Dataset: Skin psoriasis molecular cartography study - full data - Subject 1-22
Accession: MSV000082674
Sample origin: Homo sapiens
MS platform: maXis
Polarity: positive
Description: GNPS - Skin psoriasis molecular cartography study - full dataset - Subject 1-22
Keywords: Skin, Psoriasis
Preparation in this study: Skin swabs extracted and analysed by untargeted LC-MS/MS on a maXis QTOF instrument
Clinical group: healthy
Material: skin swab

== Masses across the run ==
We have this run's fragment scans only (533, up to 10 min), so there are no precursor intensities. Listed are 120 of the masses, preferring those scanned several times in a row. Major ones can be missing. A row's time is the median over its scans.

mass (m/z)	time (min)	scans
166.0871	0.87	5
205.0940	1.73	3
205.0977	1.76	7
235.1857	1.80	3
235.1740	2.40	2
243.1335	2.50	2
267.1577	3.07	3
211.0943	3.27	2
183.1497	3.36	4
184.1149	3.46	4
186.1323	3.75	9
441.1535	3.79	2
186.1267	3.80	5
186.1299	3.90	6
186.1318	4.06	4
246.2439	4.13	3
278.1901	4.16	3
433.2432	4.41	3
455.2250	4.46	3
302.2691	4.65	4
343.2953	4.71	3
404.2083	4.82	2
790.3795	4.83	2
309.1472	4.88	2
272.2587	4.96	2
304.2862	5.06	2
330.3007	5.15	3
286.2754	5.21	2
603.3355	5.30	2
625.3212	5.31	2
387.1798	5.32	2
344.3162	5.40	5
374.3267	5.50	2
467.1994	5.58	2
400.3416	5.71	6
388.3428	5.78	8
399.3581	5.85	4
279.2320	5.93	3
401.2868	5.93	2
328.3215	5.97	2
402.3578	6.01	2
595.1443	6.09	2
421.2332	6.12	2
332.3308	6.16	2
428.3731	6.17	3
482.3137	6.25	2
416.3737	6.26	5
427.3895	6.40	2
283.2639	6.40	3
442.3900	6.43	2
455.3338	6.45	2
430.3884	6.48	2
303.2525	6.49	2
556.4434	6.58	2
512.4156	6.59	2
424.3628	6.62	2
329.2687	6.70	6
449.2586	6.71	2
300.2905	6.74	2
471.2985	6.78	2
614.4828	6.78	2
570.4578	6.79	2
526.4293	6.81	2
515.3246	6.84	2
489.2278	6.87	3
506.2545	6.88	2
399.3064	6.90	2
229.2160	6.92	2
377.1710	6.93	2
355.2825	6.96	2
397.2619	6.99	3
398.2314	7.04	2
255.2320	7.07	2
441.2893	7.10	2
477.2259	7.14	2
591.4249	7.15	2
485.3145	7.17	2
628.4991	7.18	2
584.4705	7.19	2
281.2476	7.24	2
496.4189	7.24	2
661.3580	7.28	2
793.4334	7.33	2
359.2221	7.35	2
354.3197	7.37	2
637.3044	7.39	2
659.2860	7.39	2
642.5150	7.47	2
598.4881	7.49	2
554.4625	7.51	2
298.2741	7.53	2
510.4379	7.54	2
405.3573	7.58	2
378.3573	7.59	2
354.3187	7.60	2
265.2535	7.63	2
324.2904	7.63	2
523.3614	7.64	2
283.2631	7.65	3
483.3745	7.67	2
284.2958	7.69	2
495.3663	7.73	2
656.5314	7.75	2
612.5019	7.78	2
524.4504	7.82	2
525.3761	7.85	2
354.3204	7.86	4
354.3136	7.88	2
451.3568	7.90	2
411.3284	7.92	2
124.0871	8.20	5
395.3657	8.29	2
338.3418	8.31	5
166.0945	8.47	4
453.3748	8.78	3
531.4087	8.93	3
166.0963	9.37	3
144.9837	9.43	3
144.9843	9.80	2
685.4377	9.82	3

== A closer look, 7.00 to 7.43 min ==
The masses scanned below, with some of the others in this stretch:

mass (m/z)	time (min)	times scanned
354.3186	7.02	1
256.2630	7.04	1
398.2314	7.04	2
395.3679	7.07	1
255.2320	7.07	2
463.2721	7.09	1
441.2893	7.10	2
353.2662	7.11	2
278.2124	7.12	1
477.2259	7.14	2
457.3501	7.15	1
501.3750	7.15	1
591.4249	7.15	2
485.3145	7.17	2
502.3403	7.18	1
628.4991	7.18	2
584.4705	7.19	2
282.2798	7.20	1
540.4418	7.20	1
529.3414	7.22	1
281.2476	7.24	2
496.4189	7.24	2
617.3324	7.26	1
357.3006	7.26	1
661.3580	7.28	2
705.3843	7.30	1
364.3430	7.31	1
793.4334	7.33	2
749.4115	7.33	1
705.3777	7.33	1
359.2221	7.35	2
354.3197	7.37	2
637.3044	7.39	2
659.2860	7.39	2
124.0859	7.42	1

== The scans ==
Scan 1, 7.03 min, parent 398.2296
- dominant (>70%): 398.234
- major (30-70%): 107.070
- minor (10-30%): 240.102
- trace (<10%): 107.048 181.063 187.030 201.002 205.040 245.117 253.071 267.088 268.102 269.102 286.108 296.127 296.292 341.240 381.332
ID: Composition C24H32NO4+; not identified further. A better scan would help confirm this.

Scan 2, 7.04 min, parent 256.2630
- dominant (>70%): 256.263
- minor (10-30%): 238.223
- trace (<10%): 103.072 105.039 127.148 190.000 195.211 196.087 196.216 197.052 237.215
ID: Best ion formula, uncertain: C16H34NO+.

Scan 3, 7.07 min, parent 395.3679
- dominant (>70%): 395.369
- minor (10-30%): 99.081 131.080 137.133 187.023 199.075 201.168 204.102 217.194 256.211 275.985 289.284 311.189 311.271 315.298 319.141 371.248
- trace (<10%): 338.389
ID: Best ion formula, uncertain: C29H47+. A better scan would help confirm this. Some main peaks are unassigned, so the spectrum may be mixed.

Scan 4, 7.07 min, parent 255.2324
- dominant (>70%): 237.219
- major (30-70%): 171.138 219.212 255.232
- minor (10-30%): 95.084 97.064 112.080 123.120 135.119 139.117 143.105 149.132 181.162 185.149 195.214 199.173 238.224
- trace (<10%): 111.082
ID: Composition C16H31O2+; not identified further.

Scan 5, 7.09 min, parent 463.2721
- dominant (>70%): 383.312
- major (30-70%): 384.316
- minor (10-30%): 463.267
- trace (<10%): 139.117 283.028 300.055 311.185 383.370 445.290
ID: Tentatively 2-[2-(2-pentadecoxyethoxy)ethoxy]ethyl hydrogen sulfate, CCCCCCCCCCCCCCCOCCOCCOCCOS(=O)(=O)O or a related isomer (C21H44O7S, [M+Na]+). (p = 0.69).
Peak assignments:
  463.267: precursor
  383.312: C21H44NaO4+

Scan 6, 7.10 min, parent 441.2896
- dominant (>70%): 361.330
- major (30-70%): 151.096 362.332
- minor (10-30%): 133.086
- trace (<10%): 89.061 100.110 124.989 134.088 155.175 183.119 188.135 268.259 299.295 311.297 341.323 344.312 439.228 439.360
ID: Elutes with scan 5, and the two masses fit one molecule, C21H44O7S, as [M+Na]+ there and [M+H]+ here. Tentatively 2-[2-(2-pentadecoxyethoxy)ethoxy]ethyl hydrogen sulfate, CCCCCCCCCCCCCCCOCCOCCOCCOS(=O)(=O)O or a related isomer (C21H44O7S, [M+H]+). A better scan would help confirm this. (p = 0.63).
Peak assignments:
  361.330: C21H45O4+
  299.295: C19H39O2+
  183.119: C11H19S+
  151.096: C6H15O4+
  133.086: C6H13O3+

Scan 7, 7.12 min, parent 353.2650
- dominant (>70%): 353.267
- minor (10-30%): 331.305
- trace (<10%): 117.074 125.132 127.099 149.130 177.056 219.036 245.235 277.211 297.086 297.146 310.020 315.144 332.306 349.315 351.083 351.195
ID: Best ion formula, uncertain: C19H38NaO4+. This ion alone may not settle the call.

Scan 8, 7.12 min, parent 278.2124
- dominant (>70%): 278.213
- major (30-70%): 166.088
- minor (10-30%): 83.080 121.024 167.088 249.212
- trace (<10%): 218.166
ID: Best ion formula, uncertain: C17H28NO2+.

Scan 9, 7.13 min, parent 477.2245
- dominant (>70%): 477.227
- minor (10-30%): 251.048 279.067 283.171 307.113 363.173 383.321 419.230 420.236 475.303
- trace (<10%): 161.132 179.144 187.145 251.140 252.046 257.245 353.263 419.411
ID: By mass alone: 161.132 C12H17+. Formula: undetermined. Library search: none.

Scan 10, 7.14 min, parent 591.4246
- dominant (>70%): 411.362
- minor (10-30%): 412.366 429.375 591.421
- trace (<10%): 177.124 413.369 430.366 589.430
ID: C35H59O7+; most likely C35H58O7 as [M+H]+. No structure assigned. (p = 0.93).
Peak assignments:
  591.421: precursor
  429.375: C29H49O2+
  411.362: C29H47O+
Ranked candidates for C35H58O7 [M+H]+:
  CCC(CCC(C)C1CCC2C3C(=O)C=C4CC(OC5OC(CO)C(O)C(O)C5O)CCC4(C)C3CCC12C)C(C)C: 47%
  none of these: 53%

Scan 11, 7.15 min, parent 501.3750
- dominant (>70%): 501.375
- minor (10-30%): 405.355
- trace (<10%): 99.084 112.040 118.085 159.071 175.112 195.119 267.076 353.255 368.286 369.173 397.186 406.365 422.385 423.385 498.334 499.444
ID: Best ion formula, uncertain: C26H54NaO7+. This ion alone may not settle the call.

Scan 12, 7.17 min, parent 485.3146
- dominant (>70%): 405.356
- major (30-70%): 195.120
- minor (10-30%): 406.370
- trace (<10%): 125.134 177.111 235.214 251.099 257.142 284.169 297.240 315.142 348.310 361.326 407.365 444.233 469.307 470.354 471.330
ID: C23H49O8S+; most likely C23H48O8S as [M+H]+. No structure assigned. (p = 0.92). Likely class: Organic sulfuric acids and derivatives. A better scan would help confirm this.
Peak assignments:
  405.356: C23H49O5+
  195.120: C12H19S+
  125.134: C9H17+
Ranked candidates for C23H48O8S [M+H]+:
  CCCCCCCCCCCCCCCOCCOCCOCCOCCOS(=O)(=O)O: 46%
  none of these: 54%

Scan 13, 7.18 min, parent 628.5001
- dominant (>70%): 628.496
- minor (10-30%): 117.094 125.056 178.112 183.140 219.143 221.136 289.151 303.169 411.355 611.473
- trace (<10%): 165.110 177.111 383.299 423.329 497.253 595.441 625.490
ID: Best ion formula, uncertain: C32H70NO10+. A better scan would help confirm this.

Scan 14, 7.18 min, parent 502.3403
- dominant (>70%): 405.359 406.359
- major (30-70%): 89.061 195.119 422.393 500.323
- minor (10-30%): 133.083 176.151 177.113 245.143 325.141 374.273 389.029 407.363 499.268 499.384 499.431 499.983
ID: Elutes with scan 12, and together they fit one molecule, C23H48O8S, as [M+H]+ there and [M+NH4]+ here. The ion is then C23H52NO8S+.

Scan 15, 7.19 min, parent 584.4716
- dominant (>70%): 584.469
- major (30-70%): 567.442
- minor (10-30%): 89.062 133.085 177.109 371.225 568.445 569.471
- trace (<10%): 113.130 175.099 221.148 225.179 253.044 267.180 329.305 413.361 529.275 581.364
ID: Best ion formula, uncertain: C30H66NO9+. (p = 0.75).
Peak assignments:
  584.469: precursor
  567.442: C30H63O9+
  371.225: C16H35O9+
  267.180: C12H27O6+
  175.099: C11H13NO+•
  133.085: C6H13O3+

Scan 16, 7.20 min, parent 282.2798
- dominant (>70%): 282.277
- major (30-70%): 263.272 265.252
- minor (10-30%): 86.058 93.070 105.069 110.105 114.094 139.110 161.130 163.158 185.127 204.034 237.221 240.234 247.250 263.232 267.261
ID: Composition C18H36NO+; not identified further. A better scan would help confirm this.

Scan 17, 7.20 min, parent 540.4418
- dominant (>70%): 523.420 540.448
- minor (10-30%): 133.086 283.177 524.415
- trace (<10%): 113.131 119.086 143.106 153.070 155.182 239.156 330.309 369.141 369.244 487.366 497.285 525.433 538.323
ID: Best ion formula, uncertain: C28H62NO8+. A better scan would help confirm this. (p = 0.71).
Peak assignments:
  540.448: precursor
  524.415: C27H58NO8+
  523.420: C28H59O8+
  283.177: C12H27O7+
  153.070: C12H9+
  143.106: C8H15O2+
  119.086: C9H11+
Ranked candidates for C28H58O8 [M+NH4]+:
  CCCCCCCCCCCCCCOCCOCCOCCOCCOCCOCCOCCO: 24%
  none of these: 76%

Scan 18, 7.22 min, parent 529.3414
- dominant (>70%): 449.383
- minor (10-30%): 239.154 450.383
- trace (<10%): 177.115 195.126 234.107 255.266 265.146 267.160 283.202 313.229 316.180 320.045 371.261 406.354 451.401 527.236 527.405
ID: Best ion formula, uncertain: C25H53O9S+. This ion alone may not settle the call. (p = 0.50).
Peak assignments:
  449.383: C25H53O6+
  265.146: C12H25O4S+
  255.266: C17H35O+

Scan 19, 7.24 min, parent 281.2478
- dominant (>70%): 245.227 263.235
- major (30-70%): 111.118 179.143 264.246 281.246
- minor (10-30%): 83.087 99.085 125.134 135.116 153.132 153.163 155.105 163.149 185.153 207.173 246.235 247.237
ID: Composition C18H33O2+; not identified further. (p = 1.00).
Peak assignments:
  281.246: precursor
  263.235: C18H31O+
  246.235: C18H30+•
  245.227: C18H29+
  207.173: C14H23O+
  185.153: C11H21O2+
  179.143: C12H19O+
  163.149: C12H19+
  153.163: C11H21+
  135.116: C10H15+
  125.134: C9H17+
  111.118: C8H15+

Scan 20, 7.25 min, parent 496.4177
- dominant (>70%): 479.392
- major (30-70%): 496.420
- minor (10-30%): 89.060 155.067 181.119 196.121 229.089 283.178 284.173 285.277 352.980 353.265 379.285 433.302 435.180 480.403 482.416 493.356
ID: Best ion formula, uncertain: C26H58NO7+. This spectrum alone may not be enough to confirm it.

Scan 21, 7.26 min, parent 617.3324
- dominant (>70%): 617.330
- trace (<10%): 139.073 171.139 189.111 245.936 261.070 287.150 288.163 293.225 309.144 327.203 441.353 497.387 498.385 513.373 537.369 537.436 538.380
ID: Precursor loses C12H20O10 to 293.225. By mass alone: 171.139 C10H19O2+. Formula: undetermined. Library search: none.

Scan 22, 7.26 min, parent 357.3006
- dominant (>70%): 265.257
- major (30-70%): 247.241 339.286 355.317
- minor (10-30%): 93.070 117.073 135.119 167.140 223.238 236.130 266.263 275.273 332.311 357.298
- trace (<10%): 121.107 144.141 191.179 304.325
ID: Composition C21H41O4+; not identified further. Some main peaks are unassigned, so the spectrum may be mixed.

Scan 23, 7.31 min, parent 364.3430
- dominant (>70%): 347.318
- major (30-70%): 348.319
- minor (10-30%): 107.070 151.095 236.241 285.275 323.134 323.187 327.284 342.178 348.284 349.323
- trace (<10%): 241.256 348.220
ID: Composition C20H46NO4+; not identified further. A better scan would help confirm this.

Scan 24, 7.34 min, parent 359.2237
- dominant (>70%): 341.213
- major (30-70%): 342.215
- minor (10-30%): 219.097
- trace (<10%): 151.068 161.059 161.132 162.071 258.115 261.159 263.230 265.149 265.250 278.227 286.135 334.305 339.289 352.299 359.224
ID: C22H31O4+; most likely C22H30O4 as [M+H]+. No structure assigned. (p = 0.79).
Peak assignments:
  359.224: precursor
  341.213: C22H29O3+
  161.132: C12H17+
Ranked candidates for C22H30O4 [M+H]+:
  Cannabidiolic acid, C=C(C)C1CCC(C)=CC1c1c(O)cc(CCCCC)c(C(=O)O)c1O: 10%
  none of these: 90%

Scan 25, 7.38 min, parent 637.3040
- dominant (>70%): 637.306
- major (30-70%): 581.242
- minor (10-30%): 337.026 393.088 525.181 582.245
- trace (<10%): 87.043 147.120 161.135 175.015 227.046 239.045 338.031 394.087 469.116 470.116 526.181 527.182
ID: Best ion formula, uncertain: C33H51O8P2+. (p = 0.58).
Peak assignments:
  637.306: precursor
  581.242: C29H43O8P2+
  525.181: C25H35O8P2+
  469.116: C21H27O8P2+
  393.088: C15H23O8P2+
  227.046: C10H12O4P+
  175.015: C6H8O4P+
  87.043: C4H7O2+

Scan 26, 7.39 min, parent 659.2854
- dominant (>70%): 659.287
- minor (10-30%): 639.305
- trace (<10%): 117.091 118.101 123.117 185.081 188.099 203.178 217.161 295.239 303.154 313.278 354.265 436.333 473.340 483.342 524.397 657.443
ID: By mass alone: 123.117 C9H15+. Formula: undetermined. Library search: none.

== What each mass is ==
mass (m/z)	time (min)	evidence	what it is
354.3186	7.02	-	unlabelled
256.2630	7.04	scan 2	tentatively C16H34NO+
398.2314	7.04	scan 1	probably C24H32NO4+
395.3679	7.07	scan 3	tentatively C29H47+ (the spectrum may be mixed)
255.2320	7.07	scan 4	probably C16H31O2+
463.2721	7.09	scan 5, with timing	probably [M+Na]+ of the molecule that gives 441.2893 (C21H44O7S), usually a lab contaminant
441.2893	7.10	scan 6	tentatively 2-[2-(2-pentadecoxyethoxy)ethoxy]ethyl hydrogen sulfate or an isomer, C21H44O7S [M+H]+, usually a lab contaminant
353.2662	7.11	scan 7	tentatively C19H38NaO4+
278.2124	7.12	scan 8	tentatively C17H28NO2+
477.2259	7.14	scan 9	unlabelled
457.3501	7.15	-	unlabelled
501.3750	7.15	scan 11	tentatively C26H54NaO7+
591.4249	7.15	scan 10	probably C35H58O7 [M+H]+
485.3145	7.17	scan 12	probably C23H48O8S [M+H]+
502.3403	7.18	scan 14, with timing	probably [M+NH4]+ of the molecule that gives 485.3145 (C23H48O8S)
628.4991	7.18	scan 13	tentatively C32H70NO10+
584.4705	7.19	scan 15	tentatively C30H66NO9+
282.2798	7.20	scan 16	probably C18H36NO+
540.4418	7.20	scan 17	tentatively C28H62NO8+
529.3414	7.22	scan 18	tentatively C25H53O9S+
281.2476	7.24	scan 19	C18H33O2+
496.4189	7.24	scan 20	tentatively C26H58NO7+
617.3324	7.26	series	likely a PEG-type polymer or detergent, in a series 44.026 Da apart in neutral mass
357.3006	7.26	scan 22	probably C21H41O4+ (the spectrum may be mixed)
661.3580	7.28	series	likely a PEG-type polymer or detergent, in a series 44.026 Da apart in neutral mass
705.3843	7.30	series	likely a PEG-type polymer or detergent, in a series 44.026 Da apart in neutral mass
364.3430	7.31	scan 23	probably C20H46NO4+
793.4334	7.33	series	likely a PEG-type polymer or detergent, in a series 44.026 Da apart in neutral mass
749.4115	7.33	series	likely a PEG-type polymer or detergent, in a series 44.026 Da apart in neutral mass
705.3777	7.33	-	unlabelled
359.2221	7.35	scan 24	probably C22H30O4 [M+H]+
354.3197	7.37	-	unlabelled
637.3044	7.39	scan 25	tentatively C33H51O8P2+
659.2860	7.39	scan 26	unlabelled
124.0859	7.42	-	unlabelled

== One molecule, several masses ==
- At 7.10 min, 2 masses probably come from one molecule, tentatively 2-[2-(2-pentadecoxyethoxy)ethoxy]ethyl hydrogen sulfate or an isomer (C21H44O7S), usually a lab contaminant: 441.2893 [M+H]+ and 463.2721 [M+Na]+.
- At 7.17 min, 2 masses probably come from one molecule, C23H48O8S: 485.3145 [M+H]+ and 502.3403 [M+NH4]+.